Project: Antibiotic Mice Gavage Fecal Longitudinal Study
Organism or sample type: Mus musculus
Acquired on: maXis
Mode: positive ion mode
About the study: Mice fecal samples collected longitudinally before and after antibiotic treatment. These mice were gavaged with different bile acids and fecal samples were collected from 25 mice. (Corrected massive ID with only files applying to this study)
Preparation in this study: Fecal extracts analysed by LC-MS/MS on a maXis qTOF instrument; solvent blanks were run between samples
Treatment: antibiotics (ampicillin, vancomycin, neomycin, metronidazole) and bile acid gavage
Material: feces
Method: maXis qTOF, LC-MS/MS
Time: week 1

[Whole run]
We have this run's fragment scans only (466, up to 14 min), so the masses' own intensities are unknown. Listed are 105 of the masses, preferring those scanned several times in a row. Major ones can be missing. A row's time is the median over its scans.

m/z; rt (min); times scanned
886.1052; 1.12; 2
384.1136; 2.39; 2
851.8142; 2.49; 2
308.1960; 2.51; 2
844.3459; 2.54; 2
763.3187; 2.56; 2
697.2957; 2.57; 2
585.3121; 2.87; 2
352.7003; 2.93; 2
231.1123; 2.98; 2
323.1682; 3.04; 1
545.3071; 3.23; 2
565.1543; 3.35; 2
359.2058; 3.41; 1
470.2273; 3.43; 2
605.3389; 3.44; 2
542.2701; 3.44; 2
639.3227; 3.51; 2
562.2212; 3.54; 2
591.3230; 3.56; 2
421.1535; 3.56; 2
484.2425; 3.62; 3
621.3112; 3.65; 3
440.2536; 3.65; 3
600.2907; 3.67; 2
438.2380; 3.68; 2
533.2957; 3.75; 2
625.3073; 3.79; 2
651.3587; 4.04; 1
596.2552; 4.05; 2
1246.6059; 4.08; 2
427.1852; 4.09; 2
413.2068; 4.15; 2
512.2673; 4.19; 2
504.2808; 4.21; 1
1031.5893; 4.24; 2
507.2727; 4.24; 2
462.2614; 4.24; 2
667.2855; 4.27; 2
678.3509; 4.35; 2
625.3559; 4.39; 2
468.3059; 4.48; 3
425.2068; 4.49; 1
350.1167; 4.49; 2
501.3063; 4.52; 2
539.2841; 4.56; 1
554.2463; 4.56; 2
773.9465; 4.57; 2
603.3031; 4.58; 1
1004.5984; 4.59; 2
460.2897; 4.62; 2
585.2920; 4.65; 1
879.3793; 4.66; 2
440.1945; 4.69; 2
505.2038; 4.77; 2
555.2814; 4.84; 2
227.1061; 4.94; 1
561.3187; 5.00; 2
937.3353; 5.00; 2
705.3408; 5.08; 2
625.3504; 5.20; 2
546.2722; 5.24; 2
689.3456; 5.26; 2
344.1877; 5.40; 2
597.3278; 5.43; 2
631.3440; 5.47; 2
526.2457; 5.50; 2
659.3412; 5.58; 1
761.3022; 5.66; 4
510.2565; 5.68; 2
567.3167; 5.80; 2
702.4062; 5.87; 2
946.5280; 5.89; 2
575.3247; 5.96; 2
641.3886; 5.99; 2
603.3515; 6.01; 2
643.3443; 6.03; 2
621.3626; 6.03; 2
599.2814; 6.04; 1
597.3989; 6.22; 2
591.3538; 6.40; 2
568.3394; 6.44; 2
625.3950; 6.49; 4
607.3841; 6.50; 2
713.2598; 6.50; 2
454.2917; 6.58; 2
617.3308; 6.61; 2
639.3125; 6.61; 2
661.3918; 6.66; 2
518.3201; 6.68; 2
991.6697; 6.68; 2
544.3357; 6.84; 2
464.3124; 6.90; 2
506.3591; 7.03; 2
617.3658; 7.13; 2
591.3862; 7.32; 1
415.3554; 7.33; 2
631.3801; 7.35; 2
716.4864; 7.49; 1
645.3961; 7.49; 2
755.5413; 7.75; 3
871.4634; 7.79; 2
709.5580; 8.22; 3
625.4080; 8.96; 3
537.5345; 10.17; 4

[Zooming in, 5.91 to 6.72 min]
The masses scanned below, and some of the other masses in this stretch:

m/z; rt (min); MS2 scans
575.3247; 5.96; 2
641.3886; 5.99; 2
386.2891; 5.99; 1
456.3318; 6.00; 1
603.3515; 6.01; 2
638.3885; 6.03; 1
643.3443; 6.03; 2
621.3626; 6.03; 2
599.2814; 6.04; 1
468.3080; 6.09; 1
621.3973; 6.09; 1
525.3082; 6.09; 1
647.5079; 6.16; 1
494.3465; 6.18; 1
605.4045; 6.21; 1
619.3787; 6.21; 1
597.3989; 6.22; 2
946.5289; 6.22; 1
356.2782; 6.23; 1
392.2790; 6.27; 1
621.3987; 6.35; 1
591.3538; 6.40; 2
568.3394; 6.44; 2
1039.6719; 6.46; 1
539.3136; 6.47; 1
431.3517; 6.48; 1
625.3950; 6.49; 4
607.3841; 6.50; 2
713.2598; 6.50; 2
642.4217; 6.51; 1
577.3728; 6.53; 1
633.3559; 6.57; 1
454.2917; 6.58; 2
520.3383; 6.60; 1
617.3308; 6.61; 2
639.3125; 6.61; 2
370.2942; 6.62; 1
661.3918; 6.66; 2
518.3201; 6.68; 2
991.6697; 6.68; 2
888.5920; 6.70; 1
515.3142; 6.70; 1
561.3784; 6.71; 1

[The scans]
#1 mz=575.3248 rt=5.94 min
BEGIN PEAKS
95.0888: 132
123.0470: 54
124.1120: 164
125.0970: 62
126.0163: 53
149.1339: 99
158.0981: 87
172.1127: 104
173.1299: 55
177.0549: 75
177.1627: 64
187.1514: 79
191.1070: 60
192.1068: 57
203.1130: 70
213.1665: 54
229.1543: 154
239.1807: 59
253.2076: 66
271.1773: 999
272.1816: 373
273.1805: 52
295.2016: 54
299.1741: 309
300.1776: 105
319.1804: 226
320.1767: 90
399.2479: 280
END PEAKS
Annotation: Low-mass fragments fit 172.1127 C12H14N+, 124.1120 C8H14N+.

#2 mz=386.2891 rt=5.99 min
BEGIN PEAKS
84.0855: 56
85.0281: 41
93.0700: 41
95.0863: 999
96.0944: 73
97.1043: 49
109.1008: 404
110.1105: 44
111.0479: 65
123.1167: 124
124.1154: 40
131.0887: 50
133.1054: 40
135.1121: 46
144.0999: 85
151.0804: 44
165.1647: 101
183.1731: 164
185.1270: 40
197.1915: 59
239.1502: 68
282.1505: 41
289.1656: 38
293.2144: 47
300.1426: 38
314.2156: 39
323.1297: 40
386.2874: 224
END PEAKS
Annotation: Tentative composition C21H40NO5+. Confidence 0.89.
Structure candidates for C21H36O5 [M+NH4]+, most likely first:
- Carboprost, CCCCCC(C)(O)C=CC1C(O)CC(O)C1CC=CCCCC(=O)O 0.28
- COC(=O)C(C)C1CCC(C)(CCC2=C(C)C(OC)CCC2(C)C)OO1 0.06
- other 0.66
Assigned peaks:
- 386.2874: precursor
- 183.1731: C12H23O+
- 123.1167: C9H15+
- 109.1008: C8H13+
- 95.0863: C7H11+
- 93.0700: C7H9+
- 85.0281: C4H5O2+

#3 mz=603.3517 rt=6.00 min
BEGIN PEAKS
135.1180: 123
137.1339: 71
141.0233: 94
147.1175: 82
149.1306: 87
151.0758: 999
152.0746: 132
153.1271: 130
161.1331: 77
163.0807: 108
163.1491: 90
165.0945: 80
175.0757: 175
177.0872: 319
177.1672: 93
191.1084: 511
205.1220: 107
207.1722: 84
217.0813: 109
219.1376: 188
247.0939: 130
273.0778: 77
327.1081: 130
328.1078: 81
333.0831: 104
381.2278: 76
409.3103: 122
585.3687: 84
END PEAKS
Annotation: Tentative composition C34H51O9+. This scan alone may not settle the call. Confidence 0.87.
Assigned peaks:
- 409.3103: C28H41O2+
- 381.2278: C21H33O6+
- 327.1081: C15H19O8+
- 219.1376: C14H19O2+
- 205.1220: C13H17O2+
- 175.0757: C11H11O2+
- 161.1331: C12H17+
- 153.1271: C10H17O+
- 151.0758: C9H11O2+
- 147.1175: C11H15+

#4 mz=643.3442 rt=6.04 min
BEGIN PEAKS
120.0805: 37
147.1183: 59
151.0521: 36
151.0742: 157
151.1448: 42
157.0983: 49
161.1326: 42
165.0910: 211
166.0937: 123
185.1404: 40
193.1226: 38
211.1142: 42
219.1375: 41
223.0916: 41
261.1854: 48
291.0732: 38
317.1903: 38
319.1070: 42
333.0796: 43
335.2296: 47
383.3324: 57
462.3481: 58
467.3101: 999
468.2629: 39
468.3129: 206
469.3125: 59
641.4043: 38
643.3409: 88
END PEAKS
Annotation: Tentative composition C34H52NaO10+. Confidence 0.80.
Assigned peaks:
- 643.3409: precursor
- 467.3101: C28H44NaO4+
- 383.3324: C27H43O+
- 261.1854: C17H25O2+
- 219.1375: C14H19O2+
- 165.0910: C10H13O2+
- 161.1326: C12H17+
- 151.0742: C9H11O2+

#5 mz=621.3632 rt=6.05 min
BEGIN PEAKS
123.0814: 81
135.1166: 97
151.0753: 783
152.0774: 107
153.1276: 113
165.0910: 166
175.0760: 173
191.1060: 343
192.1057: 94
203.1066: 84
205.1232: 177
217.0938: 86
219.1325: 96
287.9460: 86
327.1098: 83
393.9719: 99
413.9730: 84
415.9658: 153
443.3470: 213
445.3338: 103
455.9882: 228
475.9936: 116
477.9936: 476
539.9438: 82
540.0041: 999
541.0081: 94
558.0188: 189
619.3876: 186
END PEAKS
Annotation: Likely formula C34H52O10 ([M+H]+, ion C34H53O10+). Some main peaks are unassigned, so the spectrum may be mixed.

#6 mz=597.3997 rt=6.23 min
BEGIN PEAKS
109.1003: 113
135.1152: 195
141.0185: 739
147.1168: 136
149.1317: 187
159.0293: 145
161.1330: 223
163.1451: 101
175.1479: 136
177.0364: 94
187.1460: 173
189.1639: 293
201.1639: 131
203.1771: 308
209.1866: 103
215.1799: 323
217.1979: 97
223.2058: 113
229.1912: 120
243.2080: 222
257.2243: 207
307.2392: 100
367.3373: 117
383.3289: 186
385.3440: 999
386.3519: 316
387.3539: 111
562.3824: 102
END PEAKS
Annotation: Likely formula C33H56O9 ([M+H]+, ion C33H57O9+). Confidence 0.86. Likely class: Steroids and steroid derivatives.
Assigned peaks:
- 562.3824: C33H54O7+•
- 386.3519: C27H46O+•
- 385.3440: C27H45O+
- 383.3289: C27H43O+
- 367.3373: C27H43+
- 257.2243: C19H29+
- 223.2058: C15H27O+
- 215.1799: C16H23+
- 201.1639: C15H21+
- 189.1639: C14H21+
- 175.1479: C13H19+
- 161.1330: C12H17+
- 159.0293: C6H7O5+
- 149.1317: C11H17+
- 147.1168: C11H15+
- 141.0185: C6H5O4+
- 109.1003: C8H13+

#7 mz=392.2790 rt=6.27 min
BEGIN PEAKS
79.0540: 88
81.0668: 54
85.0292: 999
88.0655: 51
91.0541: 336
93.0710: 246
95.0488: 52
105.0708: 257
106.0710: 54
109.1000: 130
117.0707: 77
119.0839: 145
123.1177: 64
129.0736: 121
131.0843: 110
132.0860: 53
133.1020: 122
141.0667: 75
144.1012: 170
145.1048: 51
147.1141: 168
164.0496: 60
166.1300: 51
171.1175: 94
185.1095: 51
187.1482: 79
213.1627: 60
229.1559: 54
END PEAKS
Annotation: Likely formula C23H37NO4 ([M+H]+, ion C23H38NO4+). Confidence 0.72. Likely class: Fatty Acyls.
Assigned peaks:
- 213.1627: C16H21+
- 187.1482: C14H19+
- 171.1175: C13H15+
- 144.1012: C7H14NO2+
- 133.1020: C10H13+
- 117.0707: C9H9+
- 109.1000: C8H13+
- 95.0488: C6H7O+
- 91.0541: C7H7+
- 85.0292: C4H5O2+
- 79.0540: C6H7+

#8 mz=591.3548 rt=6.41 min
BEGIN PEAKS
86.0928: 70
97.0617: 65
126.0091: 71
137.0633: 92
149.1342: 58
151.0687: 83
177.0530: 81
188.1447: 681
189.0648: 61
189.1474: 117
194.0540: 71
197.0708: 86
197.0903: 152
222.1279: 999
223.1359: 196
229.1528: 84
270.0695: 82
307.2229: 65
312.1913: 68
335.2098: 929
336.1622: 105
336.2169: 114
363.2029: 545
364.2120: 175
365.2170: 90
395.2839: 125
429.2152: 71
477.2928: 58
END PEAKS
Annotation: Tentative composition C34H47N4O5+. Confidence 0.63.
Assigned peaks:
- 365.2170: C18H29N4O4+
- 364.2120: C20H30NO5+
- 363.2029: C18H27N4O4+
- 336.2169: C19H30NO4+
- 335.2098: C22H27N2O+
- 312.1913: C15H26N3O4+
- 307.2229: C14H31N2O5+
- 223.1359: C16H17N+•
- 222.1279: C16H16N+
- 197.0708: C12H9N2O+
- 189.0648: C10H9N2O2+

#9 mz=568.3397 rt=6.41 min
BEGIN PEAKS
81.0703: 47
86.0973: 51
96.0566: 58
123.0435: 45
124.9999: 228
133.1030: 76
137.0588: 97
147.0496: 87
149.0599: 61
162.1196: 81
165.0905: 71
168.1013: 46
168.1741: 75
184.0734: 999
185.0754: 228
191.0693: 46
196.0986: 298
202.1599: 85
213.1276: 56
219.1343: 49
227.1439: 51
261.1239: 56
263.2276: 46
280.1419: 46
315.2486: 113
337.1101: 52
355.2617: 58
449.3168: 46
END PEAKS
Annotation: Probably LPC 22:6, C30H50NO7P, as [M+H]+. Confidence 0.76.
Assigned peaks:
- 449.3168: C27H46O3P+
- 261.1239: C12H22O4P+
- 227.1439: C16H19O+
- 213.1276: C15H17O+
- 202.1599: C14H20N+
- 191.0693: C11H11O3+
- 184.0734: C5H15NO4P+
- 168.1741: C11H22N+
- 168.1013: C9H14NO2+
- 165.0905: C10H13O2+
- 149.0599: C9H9O2+
- 137.0588: C8H9O2+
- 124.9999: C2H6O4P+
- 123.0435: C7H7O2+
- 86.0973: C5H12N+
- 81.0703: C6H9+

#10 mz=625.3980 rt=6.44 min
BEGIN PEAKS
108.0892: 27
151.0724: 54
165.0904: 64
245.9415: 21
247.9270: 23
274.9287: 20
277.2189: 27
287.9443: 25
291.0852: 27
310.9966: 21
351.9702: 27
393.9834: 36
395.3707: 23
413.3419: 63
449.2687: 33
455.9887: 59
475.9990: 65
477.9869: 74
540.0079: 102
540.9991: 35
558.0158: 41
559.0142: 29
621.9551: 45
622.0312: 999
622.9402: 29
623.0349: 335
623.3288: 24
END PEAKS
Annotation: Tentative composition C34H57O10+. This scan alone may not settle the call. Some main peaks are unassigned, so the spectrum may be mixed.

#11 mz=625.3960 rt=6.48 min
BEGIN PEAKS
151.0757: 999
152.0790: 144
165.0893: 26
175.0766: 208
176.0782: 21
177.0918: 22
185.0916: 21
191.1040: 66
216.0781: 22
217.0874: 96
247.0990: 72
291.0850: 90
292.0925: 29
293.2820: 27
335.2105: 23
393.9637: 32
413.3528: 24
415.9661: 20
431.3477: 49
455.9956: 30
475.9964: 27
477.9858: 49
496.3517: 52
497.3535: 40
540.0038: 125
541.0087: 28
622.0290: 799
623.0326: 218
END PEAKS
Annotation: Likely formula C34H56O10 ([M+H]+, ion C34H57O10+). Some main peaks are unassigned, so the spectrum may be mixed.

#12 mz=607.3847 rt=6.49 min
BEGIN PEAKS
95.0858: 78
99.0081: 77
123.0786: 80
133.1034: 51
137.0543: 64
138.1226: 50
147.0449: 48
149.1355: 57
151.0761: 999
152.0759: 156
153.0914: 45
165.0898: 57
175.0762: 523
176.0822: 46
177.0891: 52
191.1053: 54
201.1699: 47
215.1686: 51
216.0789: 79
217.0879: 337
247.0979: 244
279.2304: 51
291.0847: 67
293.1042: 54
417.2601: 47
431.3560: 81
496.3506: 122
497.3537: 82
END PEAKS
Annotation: Elutes with scan 11, and the two masses fit one molecule, C34H56O10, as [M+H]+ there and [M+H-H2O]+ here. That would make the ion C34H55O9+.
Assigned peaks:
- 291.0847: C15H15O6+
- 279.2304: C18H31O2+
- 191.1053: C12H15O2+
- 175.0762: C11H11O2+
- 165.0898: C10H13O2+
- 153.0914: C9H13O2+
- 151.0761: C9H11O2+
- 99.0081: C4H3O3+
- 95.0858: C7H11+

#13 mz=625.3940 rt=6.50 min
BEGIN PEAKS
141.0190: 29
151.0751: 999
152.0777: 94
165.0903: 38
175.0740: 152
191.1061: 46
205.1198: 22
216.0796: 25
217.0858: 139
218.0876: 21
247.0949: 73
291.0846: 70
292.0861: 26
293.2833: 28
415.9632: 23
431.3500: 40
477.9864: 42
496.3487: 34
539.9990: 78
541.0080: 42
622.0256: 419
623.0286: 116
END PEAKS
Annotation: Likely formula C34H56O10 ([M+H]+, ion C34H57O10+). Confidence 0.89. Likely class: Prenol lipids.
Assigned peaks:
- 431.3500: C28H47O3+
- 291.0846: C15H15O6+
- 247.0949: C14H15O4+
- 217.0858: C13H13O3+
- 191.1061: C12H15O2+
- 175.0740: C11H11O2+
- 151.0751: C9H11O2+

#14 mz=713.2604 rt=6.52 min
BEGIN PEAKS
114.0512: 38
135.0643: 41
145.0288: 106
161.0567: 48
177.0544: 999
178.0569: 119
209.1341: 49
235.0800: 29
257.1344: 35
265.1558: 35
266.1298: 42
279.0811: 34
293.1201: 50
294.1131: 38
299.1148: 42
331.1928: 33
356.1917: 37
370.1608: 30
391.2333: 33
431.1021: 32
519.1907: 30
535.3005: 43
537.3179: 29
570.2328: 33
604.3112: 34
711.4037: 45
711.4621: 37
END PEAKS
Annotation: Likely formula C40H40O12 ([M+H]+, ion C40H41O12+). This scan alone may not settle the call. Confidence 0.75.
Structure candidates, most likely first:
- COc1cc(C=CC(=O)OCCCc2ccc(OC)c3c2C(COC(=O)C=Cc2ccc(O)c(OC)c2)C(c2ccc(O)c(OC)c2)O3)ccc1O as [M+H]+ 0.12
- Boehmenan, COc1cc(C=CC(=O)OCCCc2cc(OC)c3c(c2)C(COC(=O)C=Cc2ccc(O)c(OC)c2)C(c2ccc(O)c(OC)c2)O3)ccc1O as [M+H]+ 0.11
- Erythro-carolignan E, COc1cc(C=CC(=O)OCCCc2ccc(OC(COC(=O)C=Cc3ccc(O)c(OC)c3)C(O)c3ccc(O)c(OC)c3)c(OC)c2)ccc1O as [M+H-H2O]+ 0.03
- other 0.74
Assigned peaks:
- 177.0544: C10H9O3+
- 145.0288: C9H5O2+
- 135.0643: C5H11O4+

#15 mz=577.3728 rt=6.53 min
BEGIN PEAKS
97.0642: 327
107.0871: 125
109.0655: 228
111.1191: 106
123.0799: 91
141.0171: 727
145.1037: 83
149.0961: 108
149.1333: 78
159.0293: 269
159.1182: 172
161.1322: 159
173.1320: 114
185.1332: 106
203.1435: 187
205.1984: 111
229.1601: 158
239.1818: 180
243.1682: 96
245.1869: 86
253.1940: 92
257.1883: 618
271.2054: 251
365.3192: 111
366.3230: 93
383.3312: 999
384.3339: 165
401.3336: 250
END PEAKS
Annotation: Likely formula C33H52O8 ([M+H]+, ion C33H53O8+). Confidence 0.83. Likely class: Steroids and steroid derivatives.
Assigned peaks:
- 383.3312: C27H43O+
- 365.3192: C27H41+
- 271.2054: C19H27O+
- 257.1883: C18H25O+
- 253.1940: C19H25+
- 203.1435: C14H19O+
- 185.1332: C14H17+
- 173.1320: C13H17+
- 161.1322: C12H17+
- 159.0293: C6H7O5+
- 149.0961: C10H13O+
- 141.0171: C6H5O4+
- 123.0799: C8H11O+
- 109.0655: C7H9O+
- 97.0642: C6H9O+

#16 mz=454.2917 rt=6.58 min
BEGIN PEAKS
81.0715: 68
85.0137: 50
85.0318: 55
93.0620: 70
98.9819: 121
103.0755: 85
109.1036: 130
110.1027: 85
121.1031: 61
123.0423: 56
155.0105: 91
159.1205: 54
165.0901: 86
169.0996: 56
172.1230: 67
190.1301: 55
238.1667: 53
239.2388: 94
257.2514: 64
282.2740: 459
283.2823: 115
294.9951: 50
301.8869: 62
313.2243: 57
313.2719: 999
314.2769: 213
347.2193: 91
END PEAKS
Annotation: LPE 16:0, C21H44NO7P, [M+H]+; lysophosphatidylethanolamine by its class-specific fragments.
Assigned peaks:
- 313.2719: C19H37O3+
- 169.0996: C6H18O3P+
- 165.0901: C10H13O2+
- 155.0105: C3H8O5P+
- 103.0755: C5H11O2+

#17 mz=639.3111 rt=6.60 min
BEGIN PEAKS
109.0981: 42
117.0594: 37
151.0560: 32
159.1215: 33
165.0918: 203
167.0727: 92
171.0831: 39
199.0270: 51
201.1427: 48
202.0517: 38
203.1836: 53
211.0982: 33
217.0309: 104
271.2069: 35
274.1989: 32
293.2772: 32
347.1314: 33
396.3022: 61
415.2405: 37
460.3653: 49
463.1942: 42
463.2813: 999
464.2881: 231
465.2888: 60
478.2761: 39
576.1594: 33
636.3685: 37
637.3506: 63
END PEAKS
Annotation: Tentative composition C34H48NaO10+. Confidence 0.60.
Assigned peaks:
- 464.2881: C28H41NaO4+•
- 463.2813: C28H40NaO4+
- 217.0309: C6H10NaO7+
- 165.0918: C10H13O2+

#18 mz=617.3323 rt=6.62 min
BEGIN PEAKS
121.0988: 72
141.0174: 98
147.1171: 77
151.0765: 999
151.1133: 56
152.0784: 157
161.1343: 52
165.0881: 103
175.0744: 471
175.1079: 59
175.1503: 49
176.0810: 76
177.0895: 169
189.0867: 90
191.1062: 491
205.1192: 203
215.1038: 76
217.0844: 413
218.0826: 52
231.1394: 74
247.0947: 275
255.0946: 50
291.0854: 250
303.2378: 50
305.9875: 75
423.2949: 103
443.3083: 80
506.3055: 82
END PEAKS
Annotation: Tentative composition C34H49O10+. This ion alone may not settle the call. Confidence 0.71.
Assigned peaks:
- 291.0854: C15H15O6+
- 247.0947: C14H15O4+
- 217.0844: C13H13O3+
- 191.1062: C12H15O2+
- 175.0744: C11H11O2+
- 147.1171: C11H15+
- 141.0174: C6H5O4+

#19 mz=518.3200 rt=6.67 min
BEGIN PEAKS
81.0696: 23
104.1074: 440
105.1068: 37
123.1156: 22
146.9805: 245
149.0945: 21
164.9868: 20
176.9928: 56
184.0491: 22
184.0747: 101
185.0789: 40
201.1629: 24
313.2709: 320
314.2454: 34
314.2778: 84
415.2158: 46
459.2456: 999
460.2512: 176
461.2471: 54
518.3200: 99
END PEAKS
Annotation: Lipid LPC 16:0 (C24H50NO7P, [M+Na]+); chains and positions are not fixed. Confidence 0.95.
Assigned peaks:
- 518.3200: precursor
- 459.2456: C21H41NaO7P+ (C3H9N lost)
- 184.0747: C12H10NO+
- 176.9928: C3H7NaO5P+
- 104.1074: C5H14NO+

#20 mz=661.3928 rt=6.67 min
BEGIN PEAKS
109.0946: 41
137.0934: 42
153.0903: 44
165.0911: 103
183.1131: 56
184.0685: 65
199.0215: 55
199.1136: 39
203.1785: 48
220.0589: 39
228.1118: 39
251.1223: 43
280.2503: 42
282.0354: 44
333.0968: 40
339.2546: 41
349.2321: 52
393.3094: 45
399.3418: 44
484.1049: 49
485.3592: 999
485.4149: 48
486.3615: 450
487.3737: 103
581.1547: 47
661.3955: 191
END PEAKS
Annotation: Likely formula C35H58O10 ([M+Na]+, ion C35H58NaO10+). Confidence 0.87.
Assigned peaks:
- 661.3955: precursor
- 487.3737: C29H52NaO4+
- 485.3592: C29H50NaO4+
- 349.2321: C19H34NaO4+
- 339.2546: C20H35O4+
- 333.0968: C17H17O7+
- 203.1785: C15H23+
- 199.0215: C6H8NaO6+
- 165.0911: C10H13O2+
- 153.0903: C9H13O2+
- 137.0934: C7H14NaO+

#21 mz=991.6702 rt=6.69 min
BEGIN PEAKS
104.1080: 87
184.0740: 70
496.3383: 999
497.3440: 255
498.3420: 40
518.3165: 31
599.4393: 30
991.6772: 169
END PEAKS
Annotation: Comes out with scan 19, and together they fit one molecule, C24H50NO7P, as [M+Na]+ there and [2M+H]+ here. The ion is then C48H101N2O14P2+.
Assigned peaks:
- 991.6772: precursor
- 184.0740: C5H15NO4P+

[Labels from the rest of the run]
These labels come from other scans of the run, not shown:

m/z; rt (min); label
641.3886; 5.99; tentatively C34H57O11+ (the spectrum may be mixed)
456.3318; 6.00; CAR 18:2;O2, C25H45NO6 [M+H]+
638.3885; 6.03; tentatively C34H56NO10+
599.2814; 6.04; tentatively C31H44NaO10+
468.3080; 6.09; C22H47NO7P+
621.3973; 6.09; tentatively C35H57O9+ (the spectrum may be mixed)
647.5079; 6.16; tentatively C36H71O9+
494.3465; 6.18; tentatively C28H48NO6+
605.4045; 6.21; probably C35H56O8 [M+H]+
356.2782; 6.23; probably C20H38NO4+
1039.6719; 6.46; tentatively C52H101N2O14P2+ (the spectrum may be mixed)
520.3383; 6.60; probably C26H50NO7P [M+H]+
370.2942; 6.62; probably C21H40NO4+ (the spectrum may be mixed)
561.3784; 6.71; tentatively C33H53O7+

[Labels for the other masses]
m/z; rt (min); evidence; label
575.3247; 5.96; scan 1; no label
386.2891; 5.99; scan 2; tentatively C21H40NO5+
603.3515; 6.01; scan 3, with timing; probably [M+H-H2O]+ of the molecule that gives 621.3626 (C34H52O10)
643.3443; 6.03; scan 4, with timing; probably [M+Na]+ of the molecule that gives 621.3626 (C34H52O10)
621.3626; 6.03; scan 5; probably C34H52O10 [M+H]+ (the spectrum may be mixed)
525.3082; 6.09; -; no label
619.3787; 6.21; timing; probably [M+Na]+ of the molecule that gives 597.3989 (C33H56O9)
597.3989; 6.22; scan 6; probably C33H56O9 [M+H]+
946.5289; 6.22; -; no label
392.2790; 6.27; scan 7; probably C23H37NO4 [M+H]+
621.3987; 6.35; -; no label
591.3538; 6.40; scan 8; tentatively C34H47N4O5+
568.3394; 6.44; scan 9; likely LPC 22:6, C30H50NO7P [M+H]+
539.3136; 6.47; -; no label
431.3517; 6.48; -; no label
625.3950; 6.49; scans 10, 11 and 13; probably C34H56O10 [M+H]+ (the spectrum may be mixed)
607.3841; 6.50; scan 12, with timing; probably [M+H-H2O]+ of the molecule that gives 625.3950 (C34H56O10)
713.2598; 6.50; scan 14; probably C40H40O12 [M+H]+
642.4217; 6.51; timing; probably [M+NH4]+ of the molecule that gives 625.3950 (C34H56O10)
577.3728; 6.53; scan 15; probably C33H52O8 [M+H]+
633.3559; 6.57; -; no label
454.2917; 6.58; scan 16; LPE 16:0, C21H44NO7P [M+H]+
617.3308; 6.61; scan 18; tentatively C34H49O10+
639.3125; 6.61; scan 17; tentatively C34H48NaO10+
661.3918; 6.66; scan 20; probably C35H58O10 [M+Na]+
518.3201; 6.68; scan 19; LPC 16:0, C24H50NO7P [M+Na]+
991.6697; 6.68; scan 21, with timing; probably [2M+H]+ of the molecule that gives 518.3201 (LPC 16:0)
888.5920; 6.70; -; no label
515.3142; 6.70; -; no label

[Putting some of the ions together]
- At 6.03 min, 3 masses probably come from one molecule, C34H52O10: 621.3626 [M+H]+, 643.3443 [M+Na]+ and 603.3515 [M+H-H2O]+.
- At 6.22 min, 2 masses probably come from one molecule, C33H56O9: 597.3989 [M+H]+ and 619.3787 [M+Na]+.
- At 6.49 min, 3 masses probably come from one molecule, C34H56O10: 625.3950 [M+H]+, 642.4217 [M+NH4]+ and 607.3841 [M+H-H2O]+.
- At 6.68 min, 2 masses probably come from one molecule, LPC 16:0 (C24H50NO7P): 518.3201 [M+Na]+ and 991.6697 [2M+H]+.